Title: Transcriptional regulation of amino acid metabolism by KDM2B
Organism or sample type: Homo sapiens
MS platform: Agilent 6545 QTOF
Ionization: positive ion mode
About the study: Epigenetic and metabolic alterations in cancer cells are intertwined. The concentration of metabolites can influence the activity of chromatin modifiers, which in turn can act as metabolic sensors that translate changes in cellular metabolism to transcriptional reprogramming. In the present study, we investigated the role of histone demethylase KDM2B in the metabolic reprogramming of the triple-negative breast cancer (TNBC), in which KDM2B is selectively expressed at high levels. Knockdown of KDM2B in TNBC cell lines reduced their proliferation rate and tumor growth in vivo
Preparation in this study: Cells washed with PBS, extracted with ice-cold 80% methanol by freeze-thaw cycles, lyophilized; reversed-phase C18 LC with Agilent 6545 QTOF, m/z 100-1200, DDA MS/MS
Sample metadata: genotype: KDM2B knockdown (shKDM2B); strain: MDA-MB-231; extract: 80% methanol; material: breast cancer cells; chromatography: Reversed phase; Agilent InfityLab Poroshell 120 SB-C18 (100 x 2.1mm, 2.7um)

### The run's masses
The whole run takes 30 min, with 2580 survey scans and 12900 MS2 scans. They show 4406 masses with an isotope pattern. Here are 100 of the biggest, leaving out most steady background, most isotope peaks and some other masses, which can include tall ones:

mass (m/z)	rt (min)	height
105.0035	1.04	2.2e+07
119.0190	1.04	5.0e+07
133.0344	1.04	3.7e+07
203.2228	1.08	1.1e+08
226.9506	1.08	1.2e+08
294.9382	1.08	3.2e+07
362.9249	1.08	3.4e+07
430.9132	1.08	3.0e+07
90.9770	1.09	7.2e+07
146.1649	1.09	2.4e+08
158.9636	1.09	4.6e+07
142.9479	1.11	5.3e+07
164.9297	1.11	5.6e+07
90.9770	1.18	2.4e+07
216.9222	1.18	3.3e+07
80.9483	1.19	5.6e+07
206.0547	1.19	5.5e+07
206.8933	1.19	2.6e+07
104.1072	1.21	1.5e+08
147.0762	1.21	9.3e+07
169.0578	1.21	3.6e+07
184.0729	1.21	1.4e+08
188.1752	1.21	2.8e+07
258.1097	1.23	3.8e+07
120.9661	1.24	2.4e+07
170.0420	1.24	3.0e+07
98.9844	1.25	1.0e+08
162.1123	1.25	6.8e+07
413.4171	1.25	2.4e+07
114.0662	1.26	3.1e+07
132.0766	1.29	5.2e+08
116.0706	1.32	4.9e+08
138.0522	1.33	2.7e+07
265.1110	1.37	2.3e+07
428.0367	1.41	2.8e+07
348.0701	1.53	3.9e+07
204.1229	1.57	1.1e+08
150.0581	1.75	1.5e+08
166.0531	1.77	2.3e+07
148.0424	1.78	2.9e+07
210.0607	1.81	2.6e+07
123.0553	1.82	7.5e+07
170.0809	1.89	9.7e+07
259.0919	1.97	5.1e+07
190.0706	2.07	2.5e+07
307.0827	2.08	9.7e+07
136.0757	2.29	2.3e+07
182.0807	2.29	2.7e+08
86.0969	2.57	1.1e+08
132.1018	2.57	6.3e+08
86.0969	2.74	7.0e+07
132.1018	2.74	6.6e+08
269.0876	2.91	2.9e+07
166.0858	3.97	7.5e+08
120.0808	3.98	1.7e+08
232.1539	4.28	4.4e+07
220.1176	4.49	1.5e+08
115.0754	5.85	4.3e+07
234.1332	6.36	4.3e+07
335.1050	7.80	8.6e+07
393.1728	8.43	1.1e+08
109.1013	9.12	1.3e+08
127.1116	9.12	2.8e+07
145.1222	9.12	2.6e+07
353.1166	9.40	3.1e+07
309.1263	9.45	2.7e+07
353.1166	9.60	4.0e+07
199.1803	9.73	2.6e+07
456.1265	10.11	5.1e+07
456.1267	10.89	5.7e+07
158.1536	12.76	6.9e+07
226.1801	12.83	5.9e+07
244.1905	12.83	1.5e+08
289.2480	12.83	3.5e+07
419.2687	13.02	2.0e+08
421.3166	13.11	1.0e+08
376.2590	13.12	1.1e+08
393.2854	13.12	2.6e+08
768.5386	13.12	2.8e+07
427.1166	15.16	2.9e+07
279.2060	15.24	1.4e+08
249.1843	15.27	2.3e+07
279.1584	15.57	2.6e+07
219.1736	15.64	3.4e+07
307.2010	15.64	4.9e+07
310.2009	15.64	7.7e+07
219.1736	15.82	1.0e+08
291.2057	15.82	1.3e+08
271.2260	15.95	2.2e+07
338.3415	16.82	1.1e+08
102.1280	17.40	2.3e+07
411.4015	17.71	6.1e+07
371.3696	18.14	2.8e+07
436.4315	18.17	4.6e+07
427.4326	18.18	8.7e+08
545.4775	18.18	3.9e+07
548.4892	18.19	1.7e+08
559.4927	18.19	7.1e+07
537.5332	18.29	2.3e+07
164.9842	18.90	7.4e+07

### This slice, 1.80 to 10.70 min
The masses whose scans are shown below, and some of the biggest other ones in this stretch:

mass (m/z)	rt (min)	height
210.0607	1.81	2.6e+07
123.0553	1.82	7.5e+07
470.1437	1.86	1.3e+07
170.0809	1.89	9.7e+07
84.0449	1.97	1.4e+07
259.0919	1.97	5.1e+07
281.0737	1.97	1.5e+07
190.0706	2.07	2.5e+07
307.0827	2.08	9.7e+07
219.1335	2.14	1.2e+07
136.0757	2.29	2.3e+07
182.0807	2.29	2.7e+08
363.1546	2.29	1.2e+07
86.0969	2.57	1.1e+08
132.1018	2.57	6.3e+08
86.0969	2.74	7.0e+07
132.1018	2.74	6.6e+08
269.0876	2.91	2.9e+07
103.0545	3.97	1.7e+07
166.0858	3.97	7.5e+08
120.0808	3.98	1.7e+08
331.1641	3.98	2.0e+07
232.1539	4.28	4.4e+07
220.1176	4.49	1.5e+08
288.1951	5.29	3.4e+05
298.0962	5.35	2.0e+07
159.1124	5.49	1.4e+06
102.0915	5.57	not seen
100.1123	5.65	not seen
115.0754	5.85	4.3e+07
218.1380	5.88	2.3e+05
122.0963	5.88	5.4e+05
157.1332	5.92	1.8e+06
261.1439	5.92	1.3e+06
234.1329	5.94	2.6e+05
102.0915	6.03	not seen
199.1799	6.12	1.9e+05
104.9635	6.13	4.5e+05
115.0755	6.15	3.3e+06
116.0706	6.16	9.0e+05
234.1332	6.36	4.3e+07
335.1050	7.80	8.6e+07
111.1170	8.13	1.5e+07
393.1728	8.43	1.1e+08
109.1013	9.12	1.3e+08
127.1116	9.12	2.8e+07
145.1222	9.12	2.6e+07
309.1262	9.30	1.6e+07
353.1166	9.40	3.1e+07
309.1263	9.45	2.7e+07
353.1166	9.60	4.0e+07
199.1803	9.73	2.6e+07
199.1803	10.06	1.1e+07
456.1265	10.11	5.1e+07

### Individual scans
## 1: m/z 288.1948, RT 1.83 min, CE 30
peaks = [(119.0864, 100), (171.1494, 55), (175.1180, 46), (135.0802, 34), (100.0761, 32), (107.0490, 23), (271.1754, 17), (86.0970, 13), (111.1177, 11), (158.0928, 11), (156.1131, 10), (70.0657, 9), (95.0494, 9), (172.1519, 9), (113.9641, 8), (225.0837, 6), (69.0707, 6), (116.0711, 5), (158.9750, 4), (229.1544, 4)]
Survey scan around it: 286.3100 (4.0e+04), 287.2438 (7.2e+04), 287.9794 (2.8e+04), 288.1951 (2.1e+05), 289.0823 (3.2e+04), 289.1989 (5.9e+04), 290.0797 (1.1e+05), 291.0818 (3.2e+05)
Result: By mass alone: 119.0864 C9H11+, 111.1177 C8H15+, 100.0761 C5H10NO+, 95.0494 C6H7O+, 86.0970 C5H12N+, 70.0657 C4H8N+, 69.0707 C5H9+.

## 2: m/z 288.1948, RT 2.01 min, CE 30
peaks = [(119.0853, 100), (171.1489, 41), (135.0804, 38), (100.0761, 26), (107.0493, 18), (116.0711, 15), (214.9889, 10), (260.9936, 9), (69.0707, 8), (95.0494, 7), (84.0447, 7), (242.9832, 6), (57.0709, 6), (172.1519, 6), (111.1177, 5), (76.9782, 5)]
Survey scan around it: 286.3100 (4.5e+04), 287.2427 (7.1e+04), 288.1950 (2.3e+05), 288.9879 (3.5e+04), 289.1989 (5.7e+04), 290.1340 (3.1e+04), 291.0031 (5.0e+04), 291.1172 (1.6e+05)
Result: Composition C18H26NO2+; not identified further.
Fragment ions: 135.0804 C9H11O+ (C9H15NO lost); 119.0853 C9H11+ (C9H15NO2 lost); 111.1177 C8H15+ (C10H11NO2 lost); 107.0493 C7H7O+ (C11H19NO lost); 95.0494 C6H7O+ (C12H19NO lost); 69.0707 C5H9+; 57.0709 C4H9+

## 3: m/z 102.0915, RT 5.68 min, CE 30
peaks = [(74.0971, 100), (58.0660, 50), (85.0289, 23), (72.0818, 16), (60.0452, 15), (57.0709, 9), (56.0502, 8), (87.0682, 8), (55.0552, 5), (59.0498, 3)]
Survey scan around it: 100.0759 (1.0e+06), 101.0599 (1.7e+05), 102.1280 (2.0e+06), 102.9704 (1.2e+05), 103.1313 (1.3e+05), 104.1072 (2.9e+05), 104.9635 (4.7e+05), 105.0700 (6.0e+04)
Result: Composition C5H12NO+; not identified further.
Fragment ions: 74.0971 C4H12N+ (CO lost); 72.0818 C4H10N+ (CH2O lost); 60.0452 C2H6NO+ (C3H6 lost); 58.0660 C3H8N+ (C2H4O lost); 57.0709 C4H9+ (CH3NO lost); 56.0502 C3H6N+ (C2H6O lost); 55.0552 C4H7+ (CH5NO lost)

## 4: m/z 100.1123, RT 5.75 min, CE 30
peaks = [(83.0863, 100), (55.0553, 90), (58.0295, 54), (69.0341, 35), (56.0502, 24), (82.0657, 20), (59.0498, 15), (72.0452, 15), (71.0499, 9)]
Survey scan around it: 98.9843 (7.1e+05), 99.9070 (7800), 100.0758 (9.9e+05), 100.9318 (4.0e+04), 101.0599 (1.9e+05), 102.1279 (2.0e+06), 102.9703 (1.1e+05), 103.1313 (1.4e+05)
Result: Composition C6H14N+; not identified further.
Fragment ions: 83.0863 C6H11+ (NH3 lost); 56.0502 C3H6N+ (C3H8 lost); 55.0553 C4H7+ (C2H7N lost)

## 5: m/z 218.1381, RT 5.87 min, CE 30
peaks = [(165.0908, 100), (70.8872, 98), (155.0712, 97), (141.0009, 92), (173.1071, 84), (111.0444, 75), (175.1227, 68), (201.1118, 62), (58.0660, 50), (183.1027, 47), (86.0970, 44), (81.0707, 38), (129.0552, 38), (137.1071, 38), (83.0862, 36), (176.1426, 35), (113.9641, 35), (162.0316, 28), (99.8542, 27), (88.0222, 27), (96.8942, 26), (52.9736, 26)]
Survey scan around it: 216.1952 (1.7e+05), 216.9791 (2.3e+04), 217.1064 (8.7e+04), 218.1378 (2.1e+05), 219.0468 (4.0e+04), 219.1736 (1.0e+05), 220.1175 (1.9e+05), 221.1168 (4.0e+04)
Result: Composition C10H20NO4+; not identified further.
Fragment ions: 201.1118 C10H17O4+ (NH3 lost); 183.1027 C10H15O3+ (H2O + NH3 lost); 165.0908 C10H13O2+ (2 H2O + NH3 lost); 155.0712 C8H11O3+; 129.0552 C6H9O3+ (C4H11NO lost); 111.0444 C6H7O2+; 83.0862 C6H11+ (C4H9NO4 lost); 81.0707 C6H9+ (C4H11NO4 lost)

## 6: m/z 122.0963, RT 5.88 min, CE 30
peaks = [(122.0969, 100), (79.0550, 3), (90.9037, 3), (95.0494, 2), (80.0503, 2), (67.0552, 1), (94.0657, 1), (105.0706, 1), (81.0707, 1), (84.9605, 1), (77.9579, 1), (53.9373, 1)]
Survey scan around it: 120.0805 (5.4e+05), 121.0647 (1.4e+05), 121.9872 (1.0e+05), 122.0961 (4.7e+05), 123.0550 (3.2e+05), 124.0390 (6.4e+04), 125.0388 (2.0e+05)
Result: Composition C8H12N+; not identified further.
Fragment ions: 122.0969 C8H12N+ precursor; 105.0706 C8H9+ (NH3 lost); 94.0657 C6H8N+ (C2H4 lost); 81.0707 C6H9+ (C2H3N lost); 80.0503 C5H6N+ (C3H6 lost); 79.0550 C6H7+ (C2H5N lost); 67.0552 C5H7+ (C3H5N lost)

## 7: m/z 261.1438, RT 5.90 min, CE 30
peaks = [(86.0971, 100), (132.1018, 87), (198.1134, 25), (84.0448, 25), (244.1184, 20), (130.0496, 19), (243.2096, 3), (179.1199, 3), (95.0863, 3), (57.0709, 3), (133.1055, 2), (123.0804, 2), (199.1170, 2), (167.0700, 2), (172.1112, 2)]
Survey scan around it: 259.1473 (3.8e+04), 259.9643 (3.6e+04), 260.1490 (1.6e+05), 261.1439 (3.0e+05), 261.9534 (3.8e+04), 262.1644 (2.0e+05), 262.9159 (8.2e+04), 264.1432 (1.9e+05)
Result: [M+H]+ of gamma-Glutamylleucine (C11H20N2O5); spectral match. CC(C)CC(N=C(O)CCC(N)C(=O)O)C(=O)O Stereochemistry is not determined.
Fragment ions: 244.1184 C11H18NO5+ (NH3 lost); 198.1134 C10H16NO3+ (CH5NO2 lost); 132.1018 C6H14NO2+ (C5H7NO3 lost); 130.0496 C5H8NO3+ (C6H13NO2 lost); 86.0971 C5H12N+ (C6H9NO5 lost); 84.0448 C4H6NO+ (C7H15NO4 lost)

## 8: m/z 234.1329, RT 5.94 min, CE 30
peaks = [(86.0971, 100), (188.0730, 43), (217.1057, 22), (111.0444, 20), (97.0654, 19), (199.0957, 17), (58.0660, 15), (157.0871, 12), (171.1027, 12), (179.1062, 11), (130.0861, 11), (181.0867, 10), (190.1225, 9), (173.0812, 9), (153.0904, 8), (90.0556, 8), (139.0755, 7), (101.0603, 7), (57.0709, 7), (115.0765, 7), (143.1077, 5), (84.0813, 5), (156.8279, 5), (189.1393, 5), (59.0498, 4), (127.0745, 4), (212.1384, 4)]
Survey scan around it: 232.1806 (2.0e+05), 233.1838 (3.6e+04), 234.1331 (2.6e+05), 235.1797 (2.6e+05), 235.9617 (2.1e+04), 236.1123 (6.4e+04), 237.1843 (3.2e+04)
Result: Composition C10H20NO5+; not identified further.
Fragment ions: 181.0867 C10H13O3+ (2 H2O + NH3 lost); 173.0812 C8H13O4+ (C2H7NO lost); 171.1027 C9H15O3+ (CH5NO2 lost); 157.0871 C8H13O3+ (C2H7NO2 lost); 143.1077 C8H15O2+ (C2H5NO3 lost); 139.0755 C8H11O2+; 115.0765 C6H11O2+ (C4H9NO3 lost); 111.0444 C6H7O2+; 101.0603 C5H9O2+ (C5H11NO3 lost); 97.0654 C6H9O+ (C4H11NO4 lost); 59.0498 C3H7O+ (C7H13NO4 lost); 57.0709 C4H9+ (C6H11NO5 lost)

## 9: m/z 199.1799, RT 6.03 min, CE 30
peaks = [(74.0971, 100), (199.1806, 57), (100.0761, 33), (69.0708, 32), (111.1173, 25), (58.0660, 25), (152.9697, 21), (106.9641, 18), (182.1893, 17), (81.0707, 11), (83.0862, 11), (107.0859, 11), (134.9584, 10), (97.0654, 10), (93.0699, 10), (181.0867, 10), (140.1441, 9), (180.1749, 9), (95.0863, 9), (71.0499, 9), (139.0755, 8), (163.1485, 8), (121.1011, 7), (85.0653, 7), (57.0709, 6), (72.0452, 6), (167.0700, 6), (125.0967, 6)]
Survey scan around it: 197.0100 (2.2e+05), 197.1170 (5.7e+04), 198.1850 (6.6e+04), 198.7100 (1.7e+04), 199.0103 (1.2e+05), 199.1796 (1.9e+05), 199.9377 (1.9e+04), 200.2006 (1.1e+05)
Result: C11H23N2O+; most likely C11H22N2O as [M+H]+. No structure assigned.
Fragment ions: 199.1806 C11H23N2O+ precursor; 140.1441 C9H18N+ (C2H5NO lost); 125.0967 C8H13O+ (C3H10N2 lost); 121.1011 C9H13+; 111.1173 C8H15+ (C3H8N2O lost); 107.0859 C8H11+; 100.0761 C5H10NO+ (C6H13N lost); 97.0654 C6H9O+ (C5H14N2 lost); 95.0863 C7H11+ (C4H12N2O lost); 93.0699 C7H9+; 85.0653 C5H9O+ (C6H14N2 lost); 83.0862 C6H11+ (C5H12N2O lost); 81.0707 C6H9+ (C5H14N2O lost); 74.0971 C4H12N+ (C7H11NO lost); 72.0452 C3H6NO+ (C8H17N lost); 71.0499 C4H7O+ (C7H16N2 lost); 69.0708 C5H9+ (C6H14N2O lost); 58.0660 C3H8N+ (C8H15NO lost); 57.0709 C4H9+ (C7H14N2O lost)
Candidates for C11H22N2O [M+H]+, with the chance of each: 3-cyclohexyl-1,1-diethylurea, CCN(CC)C(=O)NC1CCCCC1 (0.16); not listed (0.84)

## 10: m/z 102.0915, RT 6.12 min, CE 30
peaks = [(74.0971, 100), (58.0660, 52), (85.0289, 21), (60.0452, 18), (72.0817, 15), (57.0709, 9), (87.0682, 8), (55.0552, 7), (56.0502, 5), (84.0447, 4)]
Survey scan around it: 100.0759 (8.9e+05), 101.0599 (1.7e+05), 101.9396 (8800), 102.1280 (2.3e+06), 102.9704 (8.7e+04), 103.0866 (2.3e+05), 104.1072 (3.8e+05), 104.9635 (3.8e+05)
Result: Composition C5H12NO+; not identified further.
Fragment ions: 74.0971 C4H12N+ (CO lost); 72.0817 C4H10N+ (CH2O lost); 60.0452 C2H6NO+ (C3H6 lost); 58.0660 C3H8N+ (C2H4O lost); 57.0709 C4H9+ (CH3NO lost); 56.0502 C3H6N+ (C2H6O lost); 55.0552 C4H7+ (CH5NO lost)

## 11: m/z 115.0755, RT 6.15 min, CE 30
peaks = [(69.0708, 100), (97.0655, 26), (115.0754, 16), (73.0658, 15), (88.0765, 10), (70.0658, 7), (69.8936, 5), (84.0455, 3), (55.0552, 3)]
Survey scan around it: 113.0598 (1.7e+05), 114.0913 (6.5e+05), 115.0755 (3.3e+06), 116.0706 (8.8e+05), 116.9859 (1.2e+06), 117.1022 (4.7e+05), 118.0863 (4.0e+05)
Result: C6H11O2+; most likely C6H10O2 as [M+H]+. No structure assigned.
Fragment ions: 115.0754 C6H11O2+ precursor; 97.0655 C6H9O+ (H2O lost); 73.0658 C4H9O+ (C2H2O lost); 69.0708 C5H9+ (CH2O2 lost)

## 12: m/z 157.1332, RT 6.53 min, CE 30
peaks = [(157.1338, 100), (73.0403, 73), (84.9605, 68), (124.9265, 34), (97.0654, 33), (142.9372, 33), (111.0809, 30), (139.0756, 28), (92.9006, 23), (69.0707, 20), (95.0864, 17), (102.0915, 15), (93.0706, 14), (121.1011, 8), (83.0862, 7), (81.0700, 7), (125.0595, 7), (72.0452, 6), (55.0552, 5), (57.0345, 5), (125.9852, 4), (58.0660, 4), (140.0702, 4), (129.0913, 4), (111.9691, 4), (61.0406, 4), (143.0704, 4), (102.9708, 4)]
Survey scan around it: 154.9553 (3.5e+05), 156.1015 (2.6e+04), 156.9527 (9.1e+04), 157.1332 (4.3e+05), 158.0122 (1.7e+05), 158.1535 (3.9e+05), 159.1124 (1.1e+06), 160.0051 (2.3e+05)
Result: C8H17N2O+; most likely C8H16N2O as [M+H]+. No structure assigned.
Fragment ions: 157.1338 C8H17N2O+ precursor; 111.0809 C7H11O+ (CH6N2 lost); 102.0915 C5H12NO+ (C3H5N lost); 97.0654 C6H9O+ (C2H8N2 lost); 95.0864 C7H11+ (CH6N2O lost); 93.0706 C7H9+; 83.0862 C6H11+ (C2H6N2O lost); 81.0700 C6H9+ (C2H8N2O lost); 73.0403 C2H5N2O+ (C6H12 lost); 72.0452 C3H6NO+ (C5H11N lost); 69.0707 C5H9+ (C3H8N2O lost); 58.0660 C3H8N+ (C5H9NO lost); 57.0345 C3H5O+ (C5H12N2 lost); 55.0552 C4H7+ (C4H10N2O lost)

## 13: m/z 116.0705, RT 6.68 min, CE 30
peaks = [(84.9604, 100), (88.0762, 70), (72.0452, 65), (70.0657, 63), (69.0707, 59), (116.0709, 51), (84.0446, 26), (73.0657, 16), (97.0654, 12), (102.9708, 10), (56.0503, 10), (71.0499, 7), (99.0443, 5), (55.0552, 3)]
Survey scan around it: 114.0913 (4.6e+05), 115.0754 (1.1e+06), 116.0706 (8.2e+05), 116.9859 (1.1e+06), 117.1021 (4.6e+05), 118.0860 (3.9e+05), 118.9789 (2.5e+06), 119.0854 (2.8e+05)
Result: C5H10NO2+; most likely C5H9NO2 as [M+H]+. No structure assigned.
Fragment ions: 116.0709 C5H10NO2+ precursor; 99.0443 C5H7O2+ (NH3 lost); 88.0762 C4H10NO+ (CO lost); 84.0446 C4H6NO+ (CH4O lost); 73.0657 C4H9O+ (HNCO lost); 72.0452 C3H6NO+ (C2H4O lost); 71.0499 C4H7O+ (CH3NO lost); 70.0657 C4H8N+ (CH2O2 lost); 56.0503 C3H6N+ (C2H4O2 lost)

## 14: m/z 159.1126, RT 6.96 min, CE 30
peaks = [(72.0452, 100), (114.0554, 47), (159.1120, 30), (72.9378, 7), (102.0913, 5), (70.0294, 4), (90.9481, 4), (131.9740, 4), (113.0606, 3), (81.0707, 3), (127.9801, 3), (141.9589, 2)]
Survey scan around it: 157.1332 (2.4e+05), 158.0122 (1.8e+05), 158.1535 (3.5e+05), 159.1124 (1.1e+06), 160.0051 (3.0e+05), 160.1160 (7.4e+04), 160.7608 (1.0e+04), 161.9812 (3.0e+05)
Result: Tentatively N,N-dimethylmorpholine-4-carboxamide, CN(C)C(=O)N1CCOCC1 (C7H14N2O2, [M+H]+).
Fragment ions: 159.1120 C7H15N2O2+ precursor; 114.0554 C5H8NO2+ (C2H7N lost); 102.0913 C5H12NO+ (C2H3NO lost); 72.0452 C3H6NO+ (C4H9NO lost)
Candidates for C7H14N2O2 [M+H]+, with the chance of each: N,N-dimethylmorpholine-4-carboxamide, CN(C)C(=O)N1CCOCC1 (0.55); not listed (0.45)

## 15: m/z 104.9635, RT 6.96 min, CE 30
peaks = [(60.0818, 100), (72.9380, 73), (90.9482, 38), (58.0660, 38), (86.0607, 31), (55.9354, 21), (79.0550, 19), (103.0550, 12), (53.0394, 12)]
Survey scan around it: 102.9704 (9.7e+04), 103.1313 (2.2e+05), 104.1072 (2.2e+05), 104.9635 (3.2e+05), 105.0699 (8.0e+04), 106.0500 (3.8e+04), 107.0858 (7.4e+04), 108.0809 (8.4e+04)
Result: Likely iron adduct ion: FeCH5O2+.

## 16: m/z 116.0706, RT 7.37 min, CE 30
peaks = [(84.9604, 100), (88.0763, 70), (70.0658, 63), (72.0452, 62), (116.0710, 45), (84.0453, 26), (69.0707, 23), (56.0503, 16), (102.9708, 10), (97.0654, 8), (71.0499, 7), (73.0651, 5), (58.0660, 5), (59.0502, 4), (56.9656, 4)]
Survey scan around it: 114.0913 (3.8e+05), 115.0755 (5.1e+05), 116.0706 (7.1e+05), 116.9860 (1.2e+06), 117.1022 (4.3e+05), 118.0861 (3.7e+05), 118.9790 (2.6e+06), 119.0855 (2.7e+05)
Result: C5H10NO2+; most likely C5H9NO2 as [M+H]+. No structure assigned.
Fragment ions: 116.0710 C5H10NO2+ precursor; 88.0763 C4H10NO+ (CO lost); 84.0453 C4H6NO+ (CH4O lost); 73.0651 C4H9O+ (HNCO lost); 72.0452 C3H6NO+ (C2H4O lost); 71.0499 C4H7O+ (CH3NO lost); 70.0658 C4H8N+ (CH2O2 lost); 58.0660 C3H8N+ (C2H2O2 lost); 56.0503 C3H6N+ (C2H4O2 lost)

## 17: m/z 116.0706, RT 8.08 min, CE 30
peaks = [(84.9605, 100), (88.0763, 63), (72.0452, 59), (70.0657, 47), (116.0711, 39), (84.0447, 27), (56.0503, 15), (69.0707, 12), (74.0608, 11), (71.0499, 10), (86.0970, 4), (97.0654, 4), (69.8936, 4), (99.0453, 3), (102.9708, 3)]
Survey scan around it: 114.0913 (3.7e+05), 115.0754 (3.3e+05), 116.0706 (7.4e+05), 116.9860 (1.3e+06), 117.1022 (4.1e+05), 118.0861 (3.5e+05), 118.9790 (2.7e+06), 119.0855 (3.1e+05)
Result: C5H10NO2+; most likely C5H9NO2 as [M+H]+. No structure assigned.
Fragment ions: 116.0711 C5H10NO2+ precursor; 88.0763 C4H10NO+ (CO lost); 84.0447 C4H6NO+ (CH4O lost); 74.0608 C3H8NO+ (C2H2O lost); 72.0452 C3H6NO+ (C2H4O lost); 71.0499 C4H7O+ (CH3NO lost); 70.0657 C4H8N+ (CH2O2 lost); 56.0503 C3H6N+ (C2H4O2 lost)

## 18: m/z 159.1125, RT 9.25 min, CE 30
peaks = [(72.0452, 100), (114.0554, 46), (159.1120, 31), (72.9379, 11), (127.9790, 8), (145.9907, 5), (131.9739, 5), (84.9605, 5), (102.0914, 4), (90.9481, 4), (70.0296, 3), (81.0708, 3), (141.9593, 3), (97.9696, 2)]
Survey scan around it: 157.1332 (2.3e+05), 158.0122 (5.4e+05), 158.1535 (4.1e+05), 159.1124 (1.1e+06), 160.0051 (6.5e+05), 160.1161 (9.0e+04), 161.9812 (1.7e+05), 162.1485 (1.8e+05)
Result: Tentatively N,N-dimethylmorpholine-4-carboxamide, CN(C)C(=O)N1CCOCC1 (C7H14N2O2, [M+H]+).
Fragment ions: 159.1120 C7H15N2O2+ precursor; 114.0554 C5H8NO2+ (C2H7N lost); 102.0914 C5H12NO+ (C2H3NO lost); 72.0452 C3H6NO+ (C4H9NO lost)
Candidates for C7H14N2O2 [M+H]+, with the chance of each: N,N-dimethylmorpholine-4-carboxamide, CN(C)C(=O)N1CCOCC1 (0.55); not listed (0.45)

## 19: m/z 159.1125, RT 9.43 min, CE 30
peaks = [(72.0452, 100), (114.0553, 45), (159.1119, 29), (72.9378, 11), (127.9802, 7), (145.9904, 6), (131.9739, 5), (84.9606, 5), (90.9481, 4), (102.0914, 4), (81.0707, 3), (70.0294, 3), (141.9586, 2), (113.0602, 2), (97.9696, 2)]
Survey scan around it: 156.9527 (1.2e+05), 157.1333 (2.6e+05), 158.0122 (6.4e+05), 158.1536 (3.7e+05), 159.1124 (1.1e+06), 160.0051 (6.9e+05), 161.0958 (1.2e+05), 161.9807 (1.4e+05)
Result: Tentatively N,N-dimethylmorpholine-4-carboxamide, CN(C)C(=O)N1CCOCC1 (C7H14N2O2, [M+H]+).
Fragment ions: 159.1119 C7H15N2O2+ precursor; 114.0553 C5H8NO2+ (C2H7N lost); 72.0452 C3H6NO+ (C4H9NO lost)
Candidates for C7H14N2O2 [M+H]+, with the chance of each: N,N-dimethylmorpholine-4-carboxamide, CN(C)C(=O)N1CCOCC1 (0.55); not listed (0.45)

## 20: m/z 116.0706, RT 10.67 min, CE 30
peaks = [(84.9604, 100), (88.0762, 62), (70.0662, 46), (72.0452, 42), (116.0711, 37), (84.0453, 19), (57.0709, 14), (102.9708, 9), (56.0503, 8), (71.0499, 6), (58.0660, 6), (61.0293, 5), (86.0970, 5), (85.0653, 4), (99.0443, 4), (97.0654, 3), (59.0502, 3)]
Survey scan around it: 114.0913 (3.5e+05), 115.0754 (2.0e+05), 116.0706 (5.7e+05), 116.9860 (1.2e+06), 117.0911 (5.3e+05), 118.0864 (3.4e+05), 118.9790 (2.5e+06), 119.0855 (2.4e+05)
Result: C5H10NO2+; most likely C5H9NO2 as [M+H]+. No structure assigned.
Fragment ions: 116.0711 C5H10NO2+ precursor; 88.0762 C4H10NO+ (CO lost); 84.0453 C4H6NO+ (CH4O lost); 72.0452 C3H6NO+ (C2H4O lost); 71.0499 C4H7O+ (CH3NO lost); 70.0662 C4H8N+ (CH2O2 lost); 61.0293 C2H5O2+ (C3H5N lost); 58.0660 C3H8N+ (C2H2O2 lost); 57.0709 C4H9+ (CHNO2 lost); 56.0503 C3H6N+ (C2H4O2 lost)

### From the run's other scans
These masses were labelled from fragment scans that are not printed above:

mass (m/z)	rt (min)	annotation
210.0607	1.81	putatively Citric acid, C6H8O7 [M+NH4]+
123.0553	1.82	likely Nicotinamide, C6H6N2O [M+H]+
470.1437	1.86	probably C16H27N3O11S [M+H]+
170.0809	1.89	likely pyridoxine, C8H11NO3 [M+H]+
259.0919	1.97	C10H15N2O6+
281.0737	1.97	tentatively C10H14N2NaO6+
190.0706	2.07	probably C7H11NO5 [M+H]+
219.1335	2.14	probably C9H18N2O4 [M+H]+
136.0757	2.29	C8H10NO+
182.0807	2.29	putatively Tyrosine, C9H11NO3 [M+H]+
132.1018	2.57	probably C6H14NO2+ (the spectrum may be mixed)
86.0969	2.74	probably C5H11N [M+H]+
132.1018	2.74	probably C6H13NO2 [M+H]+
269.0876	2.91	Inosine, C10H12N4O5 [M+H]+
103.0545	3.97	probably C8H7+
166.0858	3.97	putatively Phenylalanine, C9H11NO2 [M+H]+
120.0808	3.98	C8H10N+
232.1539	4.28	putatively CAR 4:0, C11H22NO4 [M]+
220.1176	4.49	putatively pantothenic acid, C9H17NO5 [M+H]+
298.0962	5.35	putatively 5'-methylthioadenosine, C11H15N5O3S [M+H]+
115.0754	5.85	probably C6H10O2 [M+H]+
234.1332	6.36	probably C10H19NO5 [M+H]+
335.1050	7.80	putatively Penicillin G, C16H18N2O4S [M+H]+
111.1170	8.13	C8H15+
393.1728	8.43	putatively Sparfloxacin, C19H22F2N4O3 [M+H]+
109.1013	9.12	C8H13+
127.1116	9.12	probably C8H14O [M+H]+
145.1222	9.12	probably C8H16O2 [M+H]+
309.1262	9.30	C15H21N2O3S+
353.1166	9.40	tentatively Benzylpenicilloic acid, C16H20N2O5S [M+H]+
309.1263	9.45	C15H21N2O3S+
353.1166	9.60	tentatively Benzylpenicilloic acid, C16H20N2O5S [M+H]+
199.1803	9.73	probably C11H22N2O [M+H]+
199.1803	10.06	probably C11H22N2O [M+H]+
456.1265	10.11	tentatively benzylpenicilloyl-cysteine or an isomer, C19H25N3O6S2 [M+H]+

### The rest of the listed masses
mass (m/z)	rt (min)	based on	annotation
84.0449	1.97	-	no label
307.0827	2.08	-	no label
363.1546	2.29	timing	probably [2M+H]+ of the molecule that gives 182.0807 (putatively Tyrosine)
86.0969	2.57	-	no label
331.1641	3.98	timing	probably [2M+H]+ of the molecule that gives 166.0858 (putatively Phenylalanine)
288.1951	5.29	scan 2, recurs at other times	C18H26NO2+ (perhaps background, or a peak's tail)
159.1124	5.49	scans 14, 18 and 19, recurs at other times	tentatively N,N-dimethylmorpholine-4-carboxamide, C7H14N2O2 [M+H]+ (perhaps background, or a peak's tail)
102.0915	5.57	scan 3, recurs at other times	C5H12NO+ (not in the survey scan, so doubtful) (perhaps background, or a peak's tail)
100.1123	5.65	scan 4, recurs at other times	C6H14N+ (not in the survey scan, so doubtful) (perhaps background, or a peak's tail)
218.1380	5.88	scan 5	C10H20NO4+
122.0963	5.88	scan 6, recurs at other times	C8H12N+ (perhaps background, or a peak's tail)
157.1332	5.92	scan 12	probably C8H16N2O [M+H]+
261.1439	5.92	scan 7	putatively gamma-Glutamylleucine or an isomer, C11H20N2O5 [M+H]+
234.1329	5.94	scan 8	C10H20NO5+
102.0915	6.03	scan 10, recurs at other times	C5H12NO+ (not in the survey scan, so doubtful) (perhaps background, or a peak's tail)
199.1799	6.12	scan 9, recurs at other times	probably C11H22N2O [M+H]+ (perhaps background, or a peak's tail)
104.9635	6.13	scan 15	probably an iron adduct ion
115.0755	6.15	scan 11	probably C6H10O2 [M+H]+
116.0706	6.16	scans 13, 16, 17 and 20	probably C5H9NO2 [M+H]+

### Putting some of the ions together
- At 2.29 min, 2 masses probably come from one molecule, putatively Tyrosine (C9H11NO3): 182.0807 [M+H]+ and 363.1546 [2M+H]+.
- At 3.97 min, 2 masses probably come from one molecule, putatively Phenylalanine (C9H11NO2): 166.0858 [M+H]+ and 331.1641 [2M+H]+.